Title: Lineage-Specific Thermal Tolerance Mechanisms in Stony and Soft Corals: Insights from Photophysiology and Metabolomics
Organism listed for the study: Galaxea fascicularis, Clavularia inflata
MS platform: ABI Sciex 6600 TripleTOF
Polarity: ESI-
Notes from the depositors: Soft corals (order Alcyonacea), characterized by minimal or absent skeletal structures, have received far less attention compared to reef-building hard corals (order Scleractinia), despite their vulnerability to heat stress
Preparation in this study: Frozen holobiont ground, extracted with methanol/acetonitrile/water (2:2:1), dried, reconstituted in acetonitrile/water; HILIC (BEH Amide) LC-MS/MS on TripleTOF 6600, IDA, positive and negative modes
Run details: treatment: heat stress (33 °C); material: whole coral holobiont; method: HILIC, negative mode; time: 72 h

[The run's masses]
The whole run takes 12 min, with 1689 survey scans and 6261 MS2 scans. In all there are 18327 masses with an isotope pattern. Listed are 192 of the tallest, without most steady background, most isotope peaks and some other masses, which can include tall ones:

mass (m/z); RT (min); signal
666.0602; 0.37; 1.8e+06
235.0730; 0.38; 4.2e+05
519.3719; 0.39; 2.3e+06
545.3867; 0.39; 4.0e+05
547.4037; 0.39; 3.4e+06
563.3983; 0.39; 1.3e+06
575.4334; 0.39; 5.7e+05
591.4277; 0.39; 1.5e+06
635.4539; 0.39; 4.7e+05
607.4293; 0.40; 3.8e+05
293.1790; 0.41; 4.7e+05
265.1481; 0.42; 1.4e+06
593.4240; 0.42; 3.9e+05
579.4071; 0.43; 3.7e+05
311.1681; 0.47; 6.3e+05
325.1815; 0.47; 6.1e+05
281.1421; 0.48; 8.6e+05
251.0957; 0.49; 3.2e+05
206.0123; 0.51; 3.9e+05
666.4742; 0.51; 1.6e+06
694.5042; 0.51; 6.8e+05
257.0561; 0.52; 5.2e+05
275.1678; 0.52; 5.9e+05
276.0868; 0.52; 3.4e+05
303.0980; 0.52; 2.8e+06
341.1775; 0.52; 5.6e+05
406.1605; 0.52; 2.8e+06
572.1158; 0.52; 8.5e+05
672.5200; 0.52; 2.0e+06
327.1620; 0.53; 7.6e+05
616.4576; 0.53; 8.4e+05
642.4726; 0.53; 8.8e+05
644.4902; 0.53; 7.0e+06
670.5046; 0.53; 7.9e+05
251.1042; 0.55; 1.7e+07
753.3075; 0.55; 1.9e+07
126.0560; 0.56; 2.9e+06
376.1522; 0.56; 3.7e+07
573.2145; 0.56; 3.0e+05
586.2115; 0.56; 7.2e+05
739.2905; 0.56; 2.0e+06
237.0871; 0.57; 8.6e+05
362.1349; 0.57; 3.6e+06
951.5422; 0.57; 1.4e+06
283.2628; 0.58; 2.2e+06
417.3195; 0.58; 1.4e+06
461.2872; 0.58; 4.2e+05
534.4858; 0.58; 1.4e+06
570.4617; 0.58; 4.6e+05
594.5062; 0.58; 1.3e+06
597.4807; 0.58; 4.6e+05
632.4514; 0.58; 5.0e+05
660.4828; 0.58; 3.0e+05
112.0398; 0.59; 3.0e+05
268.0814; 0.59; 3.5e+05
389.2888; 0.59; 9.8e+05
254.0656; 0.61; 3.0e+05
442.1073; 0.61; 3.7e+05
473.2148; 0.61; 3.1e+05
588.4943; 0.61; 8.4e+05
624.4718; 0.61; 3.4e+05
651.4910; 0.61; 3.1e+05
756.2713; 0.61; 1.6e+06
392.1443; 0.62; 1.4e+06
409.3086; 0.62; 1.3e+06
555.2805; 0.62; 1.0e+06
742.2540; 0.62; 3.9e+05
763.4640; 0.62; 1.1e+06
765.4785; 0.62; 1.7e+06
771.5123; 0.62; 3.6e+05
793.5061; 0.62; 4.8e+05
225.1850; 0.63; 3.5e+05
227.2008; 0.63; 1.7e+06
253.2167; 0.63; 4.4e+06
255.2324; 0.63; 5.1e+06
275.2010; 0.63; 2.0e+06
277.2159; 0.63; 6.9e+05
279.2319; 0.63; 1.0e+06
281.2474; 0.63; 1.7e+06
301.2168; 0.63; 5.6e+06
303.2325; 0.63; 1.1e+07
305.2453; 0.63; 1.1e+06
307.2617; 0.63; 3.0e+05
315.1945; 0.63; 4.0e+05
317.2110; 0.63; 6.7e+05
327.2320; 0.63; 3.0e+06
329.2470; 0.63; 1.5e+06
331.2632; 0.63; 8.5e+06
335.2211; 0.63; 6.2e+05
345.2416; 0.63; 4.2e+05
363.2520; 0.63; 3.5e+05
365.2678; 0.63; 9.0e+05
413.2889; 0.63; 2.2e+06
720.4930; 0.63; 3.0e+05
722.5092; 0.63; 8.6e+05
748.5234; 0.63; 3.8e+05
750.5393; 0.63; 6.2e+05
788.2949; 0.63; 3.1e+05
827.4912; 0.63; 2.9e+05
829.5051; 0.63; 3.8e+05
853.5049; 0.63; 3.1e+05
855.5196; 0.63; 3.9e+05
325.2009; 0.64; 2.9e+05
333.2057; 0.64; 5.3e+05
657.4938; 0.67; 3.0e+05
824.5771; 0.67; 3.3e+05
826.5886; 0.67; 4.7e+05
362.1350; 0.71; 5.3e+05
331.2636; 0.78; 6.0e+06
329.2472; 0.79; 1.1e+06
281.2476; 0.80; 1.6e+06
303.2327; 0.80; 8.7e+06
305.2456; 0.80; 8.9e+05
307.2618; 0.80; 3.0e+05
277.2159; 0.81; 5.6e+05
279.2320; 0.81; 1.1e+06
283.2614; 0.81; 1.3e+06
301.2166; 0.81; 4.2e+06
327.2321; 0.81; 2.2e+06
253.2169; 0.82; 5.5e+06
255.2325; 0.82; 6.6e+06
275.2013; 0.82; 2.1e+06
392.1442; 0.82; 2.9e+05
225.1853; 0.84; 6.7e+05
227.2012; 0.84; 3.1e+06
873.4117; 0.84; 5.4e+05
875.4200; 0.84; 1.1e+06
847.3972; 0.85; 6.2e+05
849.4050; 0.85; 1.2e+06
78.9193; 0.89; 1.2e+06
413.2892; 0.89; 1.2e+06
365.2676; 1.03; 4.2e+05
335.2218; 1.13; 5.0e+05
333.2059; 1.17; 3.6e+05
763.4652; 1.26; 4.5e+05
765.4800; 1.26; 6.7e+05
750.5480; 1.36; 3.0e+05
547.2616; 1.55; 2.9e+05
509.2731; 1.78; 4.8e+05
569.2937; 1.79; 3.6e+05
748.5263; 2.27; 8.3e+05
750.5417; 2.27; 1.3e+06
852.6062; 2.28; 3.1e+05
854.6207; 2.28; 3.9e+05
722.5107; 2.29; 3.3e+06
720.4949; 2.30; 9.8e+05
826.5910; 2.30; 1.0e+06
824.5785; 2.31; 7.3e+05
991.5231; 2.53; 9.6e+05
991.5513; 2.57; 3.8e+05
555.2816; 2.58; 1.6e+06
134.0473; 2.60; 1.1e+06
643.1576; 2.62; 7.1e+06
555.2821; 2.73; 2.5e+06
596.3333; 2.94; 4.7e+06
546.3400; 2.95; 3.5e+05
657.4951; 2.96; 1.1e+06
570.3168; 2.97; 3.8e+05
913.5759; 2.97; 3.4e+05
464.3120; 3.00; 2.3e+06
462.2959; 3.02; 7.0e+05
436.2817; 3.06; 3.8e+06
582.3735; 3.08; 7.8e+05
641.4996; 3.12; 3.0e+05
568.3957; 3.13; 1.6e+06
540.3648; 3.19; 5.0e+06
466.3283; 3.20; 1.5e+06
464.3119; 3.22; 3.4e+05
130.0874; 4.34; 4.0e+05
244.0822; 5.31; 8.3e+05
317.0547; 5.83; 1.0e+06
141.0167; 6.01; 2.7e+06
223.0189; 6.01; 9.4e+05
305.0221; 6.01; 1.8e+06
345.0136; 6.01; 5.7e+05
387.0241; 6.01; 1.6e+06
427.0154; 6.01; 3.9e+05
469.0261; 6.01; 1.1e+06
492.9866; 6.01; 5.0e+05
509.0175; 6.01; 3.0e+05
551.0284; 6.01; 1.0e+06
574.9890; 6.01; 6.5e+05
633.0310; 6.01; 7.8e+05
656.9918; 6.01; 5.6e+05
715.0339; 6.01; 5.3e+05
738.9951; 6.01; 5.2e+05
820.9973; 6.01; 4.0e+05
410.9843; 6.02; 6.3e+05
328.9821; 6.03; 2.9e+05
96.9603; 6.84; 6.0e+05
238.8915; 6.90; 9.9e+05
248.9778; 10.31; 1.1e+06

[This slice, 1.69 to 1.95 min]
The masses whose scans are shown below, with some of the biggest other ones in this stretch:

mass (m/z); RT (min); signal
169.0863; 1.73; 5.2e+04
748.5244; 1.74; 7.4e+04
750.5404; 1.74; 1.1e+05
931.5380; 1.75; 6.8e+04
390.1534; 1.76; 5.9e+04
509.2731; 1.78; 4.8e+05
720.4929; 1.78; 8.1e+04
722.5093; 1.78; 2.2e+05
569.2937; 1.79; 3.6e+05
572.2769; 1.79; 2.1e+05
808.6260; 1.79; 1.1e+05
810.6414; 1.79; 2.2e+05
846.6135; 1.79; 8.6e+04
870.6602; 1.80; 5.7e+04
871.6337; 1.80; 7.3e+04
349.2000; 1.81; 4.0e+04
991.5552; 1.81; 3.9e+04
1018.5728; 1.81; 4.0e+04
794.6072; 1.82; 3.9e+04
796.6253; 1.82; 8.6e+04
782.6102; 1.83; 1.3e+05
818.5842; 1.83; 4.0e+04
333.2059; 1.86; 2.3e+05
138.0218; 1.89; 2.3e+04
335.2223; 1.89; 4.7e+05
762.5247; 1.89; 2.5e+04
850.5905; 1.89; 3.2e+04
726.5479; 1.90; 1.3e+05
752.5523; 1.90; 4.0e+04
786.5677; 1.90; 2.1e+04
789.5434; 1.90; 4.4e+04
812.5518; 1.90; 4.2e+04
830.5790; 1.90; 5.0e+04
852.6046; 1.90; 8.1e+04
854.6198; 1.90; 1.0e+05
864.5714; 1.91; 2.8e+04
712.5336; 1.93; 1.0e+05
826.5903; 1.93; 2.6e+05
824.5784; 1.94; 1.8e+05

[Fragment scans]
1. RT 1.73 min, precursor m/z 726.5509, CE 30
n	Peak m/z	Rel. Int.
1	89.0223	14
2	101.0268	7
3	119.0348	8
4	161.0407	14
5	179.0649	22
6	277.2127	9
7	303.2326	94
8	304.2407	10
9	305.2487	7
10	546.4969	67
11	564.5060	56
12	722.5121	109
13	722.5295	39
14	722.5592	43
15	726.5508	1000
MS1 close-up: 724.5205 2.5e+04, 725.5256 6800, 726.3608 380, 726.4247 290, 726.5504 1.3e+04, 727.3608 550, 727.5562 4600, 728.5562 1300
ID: The ion is C41H76NO9-. A better scan would help confirm this.

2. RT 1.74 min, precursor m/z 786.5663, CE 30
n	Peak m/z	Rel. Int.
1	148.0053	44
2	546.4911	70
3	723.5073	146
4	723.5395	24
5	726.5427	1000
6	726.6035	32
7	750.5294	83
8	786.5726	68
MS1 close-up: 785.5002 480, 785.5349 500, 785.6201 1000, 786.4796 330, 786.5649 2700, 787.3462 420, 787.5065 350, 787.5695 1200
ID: Elutes with scan 1, and the two masses fit one molecule, C41H77NO9, as [M-H]- there and [M+CH3COO]- here. Going by this scan only: Tentatively the lipid PC O-34:3 (C42H80NO7P, [M+HCOO]-).
Assigned peaks:
- 786.5726: precursor
- 726.5427: C41H77NO7P- (C2H4O2 lost)
- 546.4911: C35H64NO3-

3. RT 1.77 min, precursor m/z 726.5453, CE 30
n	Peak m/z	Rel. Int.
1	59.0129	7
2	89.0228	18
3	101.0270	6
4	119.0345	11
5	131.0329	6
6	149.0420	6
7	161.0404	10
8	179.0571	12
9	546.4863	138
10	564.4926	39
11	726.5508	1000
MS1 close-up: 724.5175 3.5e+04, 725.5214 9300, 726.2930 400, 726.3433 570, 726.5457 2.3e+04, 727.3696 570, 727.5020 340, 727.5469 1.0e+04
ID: Ion C41H76NO9-, likely [M-H]- of C41H77NO9; structure open.
Assigned peaks:
- 726.5508: precursor
- 564.4926: C39H64O2-•
- 546.4863: C35H64NO3-
- 119.0345: C4H7O4-
- 59.0129: C2H3O2-

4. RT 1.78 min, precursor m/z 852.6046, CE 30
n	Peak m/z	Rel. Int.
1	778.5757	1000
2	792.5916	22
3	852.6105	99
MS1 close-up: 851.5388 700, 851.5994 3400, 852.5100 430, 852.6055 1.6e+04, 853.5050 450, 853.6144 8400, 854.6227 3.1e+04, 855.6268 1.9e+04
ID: Ion formula probably C48H87NO9P-. A better scan would help confirm this.
Assigned peaks:
- 852.6105: precursor
- 778.5757: C45H81NO7P- (C3H6O2 lost)

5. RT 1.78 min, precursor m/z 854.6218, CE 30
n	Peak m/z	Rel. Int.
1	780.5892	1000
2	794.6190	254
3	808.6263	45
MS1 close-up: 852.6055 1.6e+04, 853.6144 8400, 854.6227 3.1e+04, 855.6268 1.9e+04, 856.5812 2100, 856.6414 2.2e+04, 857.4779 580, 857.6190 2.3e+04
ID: Ion C48H89NO9P-, likely [M+CH3COO]- of C46H86NO7P; structure open. Class: Glycerophospholipids.
Assigned peaks:
- 794.6190: C47H87O7P-•
- 780.5892: C45H83NO7P- (C3H6O2 lost)

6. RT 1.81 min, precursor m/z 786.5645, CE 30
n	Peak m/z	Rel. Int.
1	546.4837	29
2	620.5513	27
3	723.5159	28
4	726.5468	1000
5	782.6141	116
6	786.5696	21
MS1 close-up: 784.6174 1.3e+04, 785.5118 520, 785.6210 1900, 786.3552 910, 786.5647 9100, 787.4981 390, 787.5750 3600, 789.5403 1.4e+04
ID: Elutes with scan 3, and the two masses fit one molecule, C41H77NO9, as [M-H]- there and [M+CH3COO]- here. Without that clue: Tentatively the lipid PC O-34:3 (C42H80NO7P, [M+HCOO]-).
Assigned peaks:
- 786.5696: precursor
- 726.5468: C41H77NO7P- (C2H4O2 lost)

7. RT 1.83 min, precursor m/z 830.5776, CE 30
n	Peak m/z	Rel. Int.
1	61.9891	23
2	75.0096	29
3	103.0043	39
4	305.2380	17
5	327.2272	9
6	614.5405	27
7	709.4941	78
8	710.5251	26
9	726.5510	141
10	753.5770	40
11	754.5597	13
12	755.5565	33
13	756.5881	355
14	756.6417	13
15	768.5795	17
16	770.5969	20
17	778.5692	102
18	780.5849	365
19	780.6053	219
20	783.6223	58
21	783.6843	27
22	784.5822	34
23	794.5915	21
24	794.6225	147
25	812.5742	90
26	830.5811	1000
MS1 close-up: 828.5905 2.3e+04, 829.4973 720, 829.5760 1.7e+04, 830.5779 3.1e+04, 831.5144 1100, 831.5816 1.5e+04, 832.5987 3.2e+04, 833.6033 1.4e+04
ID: Small ions: 103.0043 C3H3O4-, 75.0096 C2H3O3-.

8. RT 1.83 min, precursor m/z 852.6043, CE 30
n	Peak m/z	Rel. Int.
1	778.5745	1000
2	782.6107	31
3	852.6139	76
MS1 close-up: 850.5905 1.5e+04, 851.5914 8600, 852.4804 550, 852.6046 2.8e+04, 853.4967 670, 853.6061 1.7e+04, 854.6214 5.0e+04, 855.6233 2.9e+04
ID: Ion formula probably C48H87NO9P-. A better scan would help confirm this.
Assigned peaks:
- 852.6139: precursor
- 778.5745: C45H81NO7P- (C3H6O2 lost)

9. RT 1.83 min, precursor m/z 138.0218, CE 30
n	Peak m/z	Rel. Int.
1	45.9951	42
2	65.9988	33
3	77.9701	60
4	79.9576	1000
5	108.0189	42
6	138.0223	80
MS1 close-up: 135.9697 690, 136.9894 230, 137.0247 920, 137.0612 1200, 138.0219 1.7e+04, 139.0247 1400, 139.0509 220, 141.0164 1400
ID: [M-H]- of C3H9NO3S; best candidate, uncertain: Homotaurine, NCCCS(=O)(=O)O.
Candidates for C3H9NO3S [M-H]-, with the chance of each:
- Homotaurine, NCCCS(=O)(=O)O 52%
- N-Methyltaurine, CNCCS(=O)(=O)O 9%
- something else 39%

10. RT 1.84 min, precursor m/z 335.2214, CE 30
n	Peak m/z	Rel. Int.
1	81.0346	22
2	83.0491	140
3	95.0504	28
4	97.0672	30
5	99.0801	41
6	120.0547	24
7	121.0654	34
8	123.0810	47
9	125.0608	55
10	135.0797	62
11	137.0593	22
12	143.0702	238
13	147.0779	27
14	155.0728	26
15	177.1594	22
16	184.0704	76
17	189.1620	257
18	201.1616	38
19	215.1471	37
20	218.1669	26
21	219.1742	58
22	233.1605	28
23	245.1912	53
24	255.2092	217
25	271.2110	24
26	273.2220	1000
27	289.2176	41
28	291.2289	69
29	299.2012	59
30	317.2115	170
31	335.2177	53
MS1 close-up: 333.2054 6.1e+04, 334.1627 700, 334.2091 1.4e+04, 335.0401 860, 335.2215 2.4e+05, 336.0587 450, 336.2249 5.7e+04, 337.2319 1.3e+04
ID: Ion C20H31O4-, likely [M-H]- of C20H32O4; structure open.
Assigned peaks:
- 317.2115: C20H29O3- (H2O lost)
- 299.2012: C20H27O2- (2 H2O lost)
- 289.2176: C19H29O2- (CH2O2 lost)
- 273.2220: C19H29O- (CH2O3 lost)
- 245.1912: C17H25O- (C3H6O3 lost)
- 219.1742: C15H23O-
- 143.0702: C7H11O3-
- 125.0608: C7H9O2-
- 123.0810: C8H11O-

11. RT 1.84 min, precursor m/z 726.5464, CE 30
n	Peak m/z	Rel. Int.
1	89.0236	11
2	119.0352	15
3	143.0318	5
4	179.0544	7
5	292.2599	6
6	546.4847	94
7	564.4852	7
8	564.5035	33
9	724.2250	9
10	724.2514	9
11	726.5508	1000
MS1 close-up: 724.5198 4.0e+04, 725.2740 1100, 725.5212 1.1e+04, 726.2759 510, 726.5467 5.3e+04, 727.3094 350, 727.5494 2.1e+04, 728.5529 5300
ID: Ion C41H76NO9-, likely [M-H]- of C41H77NO9; structure open. Class: Sphingolipids.
Assigned peaks:
- 726.5508: precursor
- 564.4852: C31H66NO7-
- 119.0352: C4H7O4-
- 89.0236: C3H5O3-

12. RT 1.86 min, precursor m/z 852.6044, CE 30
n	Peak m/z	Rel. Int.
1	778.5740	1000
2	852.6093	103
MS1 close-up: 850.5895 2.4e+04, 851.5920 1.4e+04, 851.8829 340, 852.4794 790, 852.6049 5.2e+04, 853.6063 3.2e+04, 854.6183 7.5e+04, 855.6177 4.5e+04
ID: Likely the lipid PC O-38:5 (C46H84NO7P, [M+CH3COO]-).
Assigned peaks:
- 852.6093: precursor
- 778.5740: C45H81NO7P- (C3H6O2 lost)

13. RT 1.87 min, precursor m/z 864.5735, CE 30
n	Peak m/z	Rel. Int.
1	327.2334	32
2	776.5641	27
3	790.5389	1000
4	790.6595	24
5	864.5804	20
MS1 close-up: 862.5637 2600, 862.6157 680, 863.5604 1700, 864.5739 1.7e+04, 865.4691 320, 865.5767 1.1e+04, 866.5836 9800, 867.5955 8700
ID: Likely the lipid PC 38:6 (C46H80NO8P, [M+CH3COO]-).
Assigned peaks:
- 864.5804: precursor
- 790.5389: C45H77NO8P- (C3H6O2 lost)

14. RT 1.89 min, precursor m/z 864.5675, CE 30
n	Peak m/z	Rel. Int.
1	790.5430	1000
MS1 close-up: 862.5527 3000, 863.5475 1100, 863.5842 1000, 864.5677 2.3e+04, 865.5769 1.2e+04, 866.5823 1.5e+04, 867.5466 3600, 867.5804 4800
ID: The ion is C48H83NO10P-.

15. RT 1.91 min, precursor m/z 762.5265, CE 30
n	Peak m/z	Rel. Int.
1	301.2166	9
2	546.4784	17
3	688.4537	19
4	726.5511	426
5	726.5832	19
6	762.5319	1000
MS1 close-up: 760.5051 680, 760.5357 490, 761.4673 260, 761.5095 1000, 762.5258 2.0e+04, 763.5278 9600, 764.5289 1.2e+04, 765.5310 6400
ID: Elutes with scan 3, and together they fit one molecule, C41H77NO9, as [M-H]- there and [M+Cl]- here. Likely the lipid HexCer 35:2;O3 (C41H77NO9, [M+Cl]-). This ion alone may not settle the call.
Assigned peaks:
- 762.5319: precursor
- 726.5511: C41H76NO9- (HCl lost)
- 688.4537: C37H67ClNO8- (C4H10O lost)
- 546.4784: C36H65ClN-

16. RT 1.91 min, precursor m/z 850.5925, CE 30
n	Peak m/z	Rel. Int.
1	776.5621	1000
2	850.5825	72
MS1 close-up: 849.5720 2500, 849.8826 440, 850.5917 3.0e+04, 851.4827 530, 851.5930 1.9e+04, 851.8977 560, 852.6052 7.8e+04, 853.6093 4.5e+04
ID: Likely the lipid PC O-38:6 (C46H82NO7P, [M+CH3COO]-).

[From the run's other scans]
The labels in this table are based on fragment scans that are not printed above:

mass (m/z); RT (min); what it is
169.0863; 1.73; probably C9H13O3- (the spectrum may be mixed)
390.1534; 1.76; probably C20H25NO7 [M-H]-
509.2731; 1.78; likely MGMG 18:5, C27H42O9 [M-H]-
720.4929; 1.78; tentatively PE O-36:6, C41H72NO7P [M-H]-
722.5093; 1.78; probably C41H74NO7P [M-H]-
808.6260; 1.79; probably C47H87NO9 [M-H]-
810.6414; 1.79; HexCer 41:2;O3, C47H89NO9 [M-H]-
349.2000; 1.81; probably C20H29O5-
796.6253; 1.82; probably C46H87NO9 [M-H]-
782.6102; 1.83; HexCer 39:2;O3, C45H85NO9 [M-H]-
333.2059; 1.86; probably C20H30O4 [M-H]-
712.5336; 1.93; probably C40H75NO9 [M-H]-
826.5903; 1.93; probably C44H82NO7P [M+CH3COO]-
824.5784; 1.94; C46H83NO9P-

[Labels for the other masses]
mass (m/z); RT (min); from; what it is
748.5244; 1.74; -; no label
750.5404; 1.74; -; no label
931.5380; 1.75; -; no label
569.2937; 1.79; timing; probably [M+CH3COO]- of the molecule that gives 509.2731 (likely MGMG 18:5)
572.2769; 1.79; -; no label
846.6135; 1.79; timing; probably [M+Cl]- of the molecule that gives 810.6414 (HexCer 41:2;O3)
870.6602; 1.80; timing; probably [M+CH3COO]- of the molecule that gives 810.6414 (HexCer 41:2;O3)
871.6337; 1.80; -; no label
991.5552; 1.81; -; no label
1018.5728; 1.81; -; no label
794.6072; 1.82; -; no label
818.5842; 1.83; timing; probably [M+Cl]- of the molecule that gives 782.6102 (HexCer 39:2;O3)
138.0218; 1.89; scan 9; tentatively Homotaurine, C3H9NO3S [M-H]-
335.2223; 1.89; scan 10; probably C20H32O4 [M-H]-
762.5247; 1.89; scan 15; likely HexCer 35:2;O3, C41H77NO9 [M+Cl]-
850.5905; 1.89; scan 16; likely PC O-38:6, C46H82NO7P [M+CH3COO]-
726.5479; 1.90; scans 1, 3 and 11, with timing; probably [M-H]- of the molecule that gives 762.5247 (likely HexCer 35:2;O3)
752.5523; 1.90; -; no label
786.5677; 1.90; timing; probably [M+CH3COO]- of the molecule that gives 762.5247 (likely HexCer 35:2;O3)
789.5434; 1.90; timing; probably [M+NO3]- of the molecule that gives 762.5247 (likely HexCer 35:2;O3)
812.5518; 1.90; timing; probably [M+Na-2H]- of the molecule that gives 850.5905 (likely PC O-38:6)
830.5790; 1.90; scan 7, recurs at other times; no label (perhaps background, or a peak's tail)
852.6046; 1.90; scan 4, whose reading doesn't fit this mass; no label
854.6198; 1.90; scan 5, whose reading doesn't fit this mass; no label
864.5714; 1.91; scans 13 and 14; likely PC 38:6, C46H80NO8P [M+CH3COO]-

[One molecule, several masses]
- At 1.78 min, 2 masses probably come from one molecule, likely MGMG 18:5 (C27H42O9): 509.2731 [M-H]- and 569.2937 [M+CH3COO]-.
- At 1.79 min, 3 masses probably come from one molecule, HexCer 41:2;O3 (C47H89NO9): 810.6414 [M-H]-, 870.6602 [M+CH3COO]- and 846.6135 [M+Cl]-.
- At 1.83 min, 2 masses probably come from one molecule, HexCer 39:2;O3 (C45H85NO9): 782.6102 [M-H]- and 818.5842 [M+Cl]-.
- At 1.89 min, 2 masses probably come from one molecule, likely PC O-38:6 (C46H82NO7P): 850.5905 [M+CH3COO]- and 812.5518 [M+Na-2H]-.
- At 1.89 min, 4 masses probably come from one molecule, likely HexCer 35:2;O3 (C41H77NO9): 762.5247 [M+Cl]-, 726.5479 [M-H]-, 786.5677 [M+CH3COO]- and 789.5434 [M+NO3]-.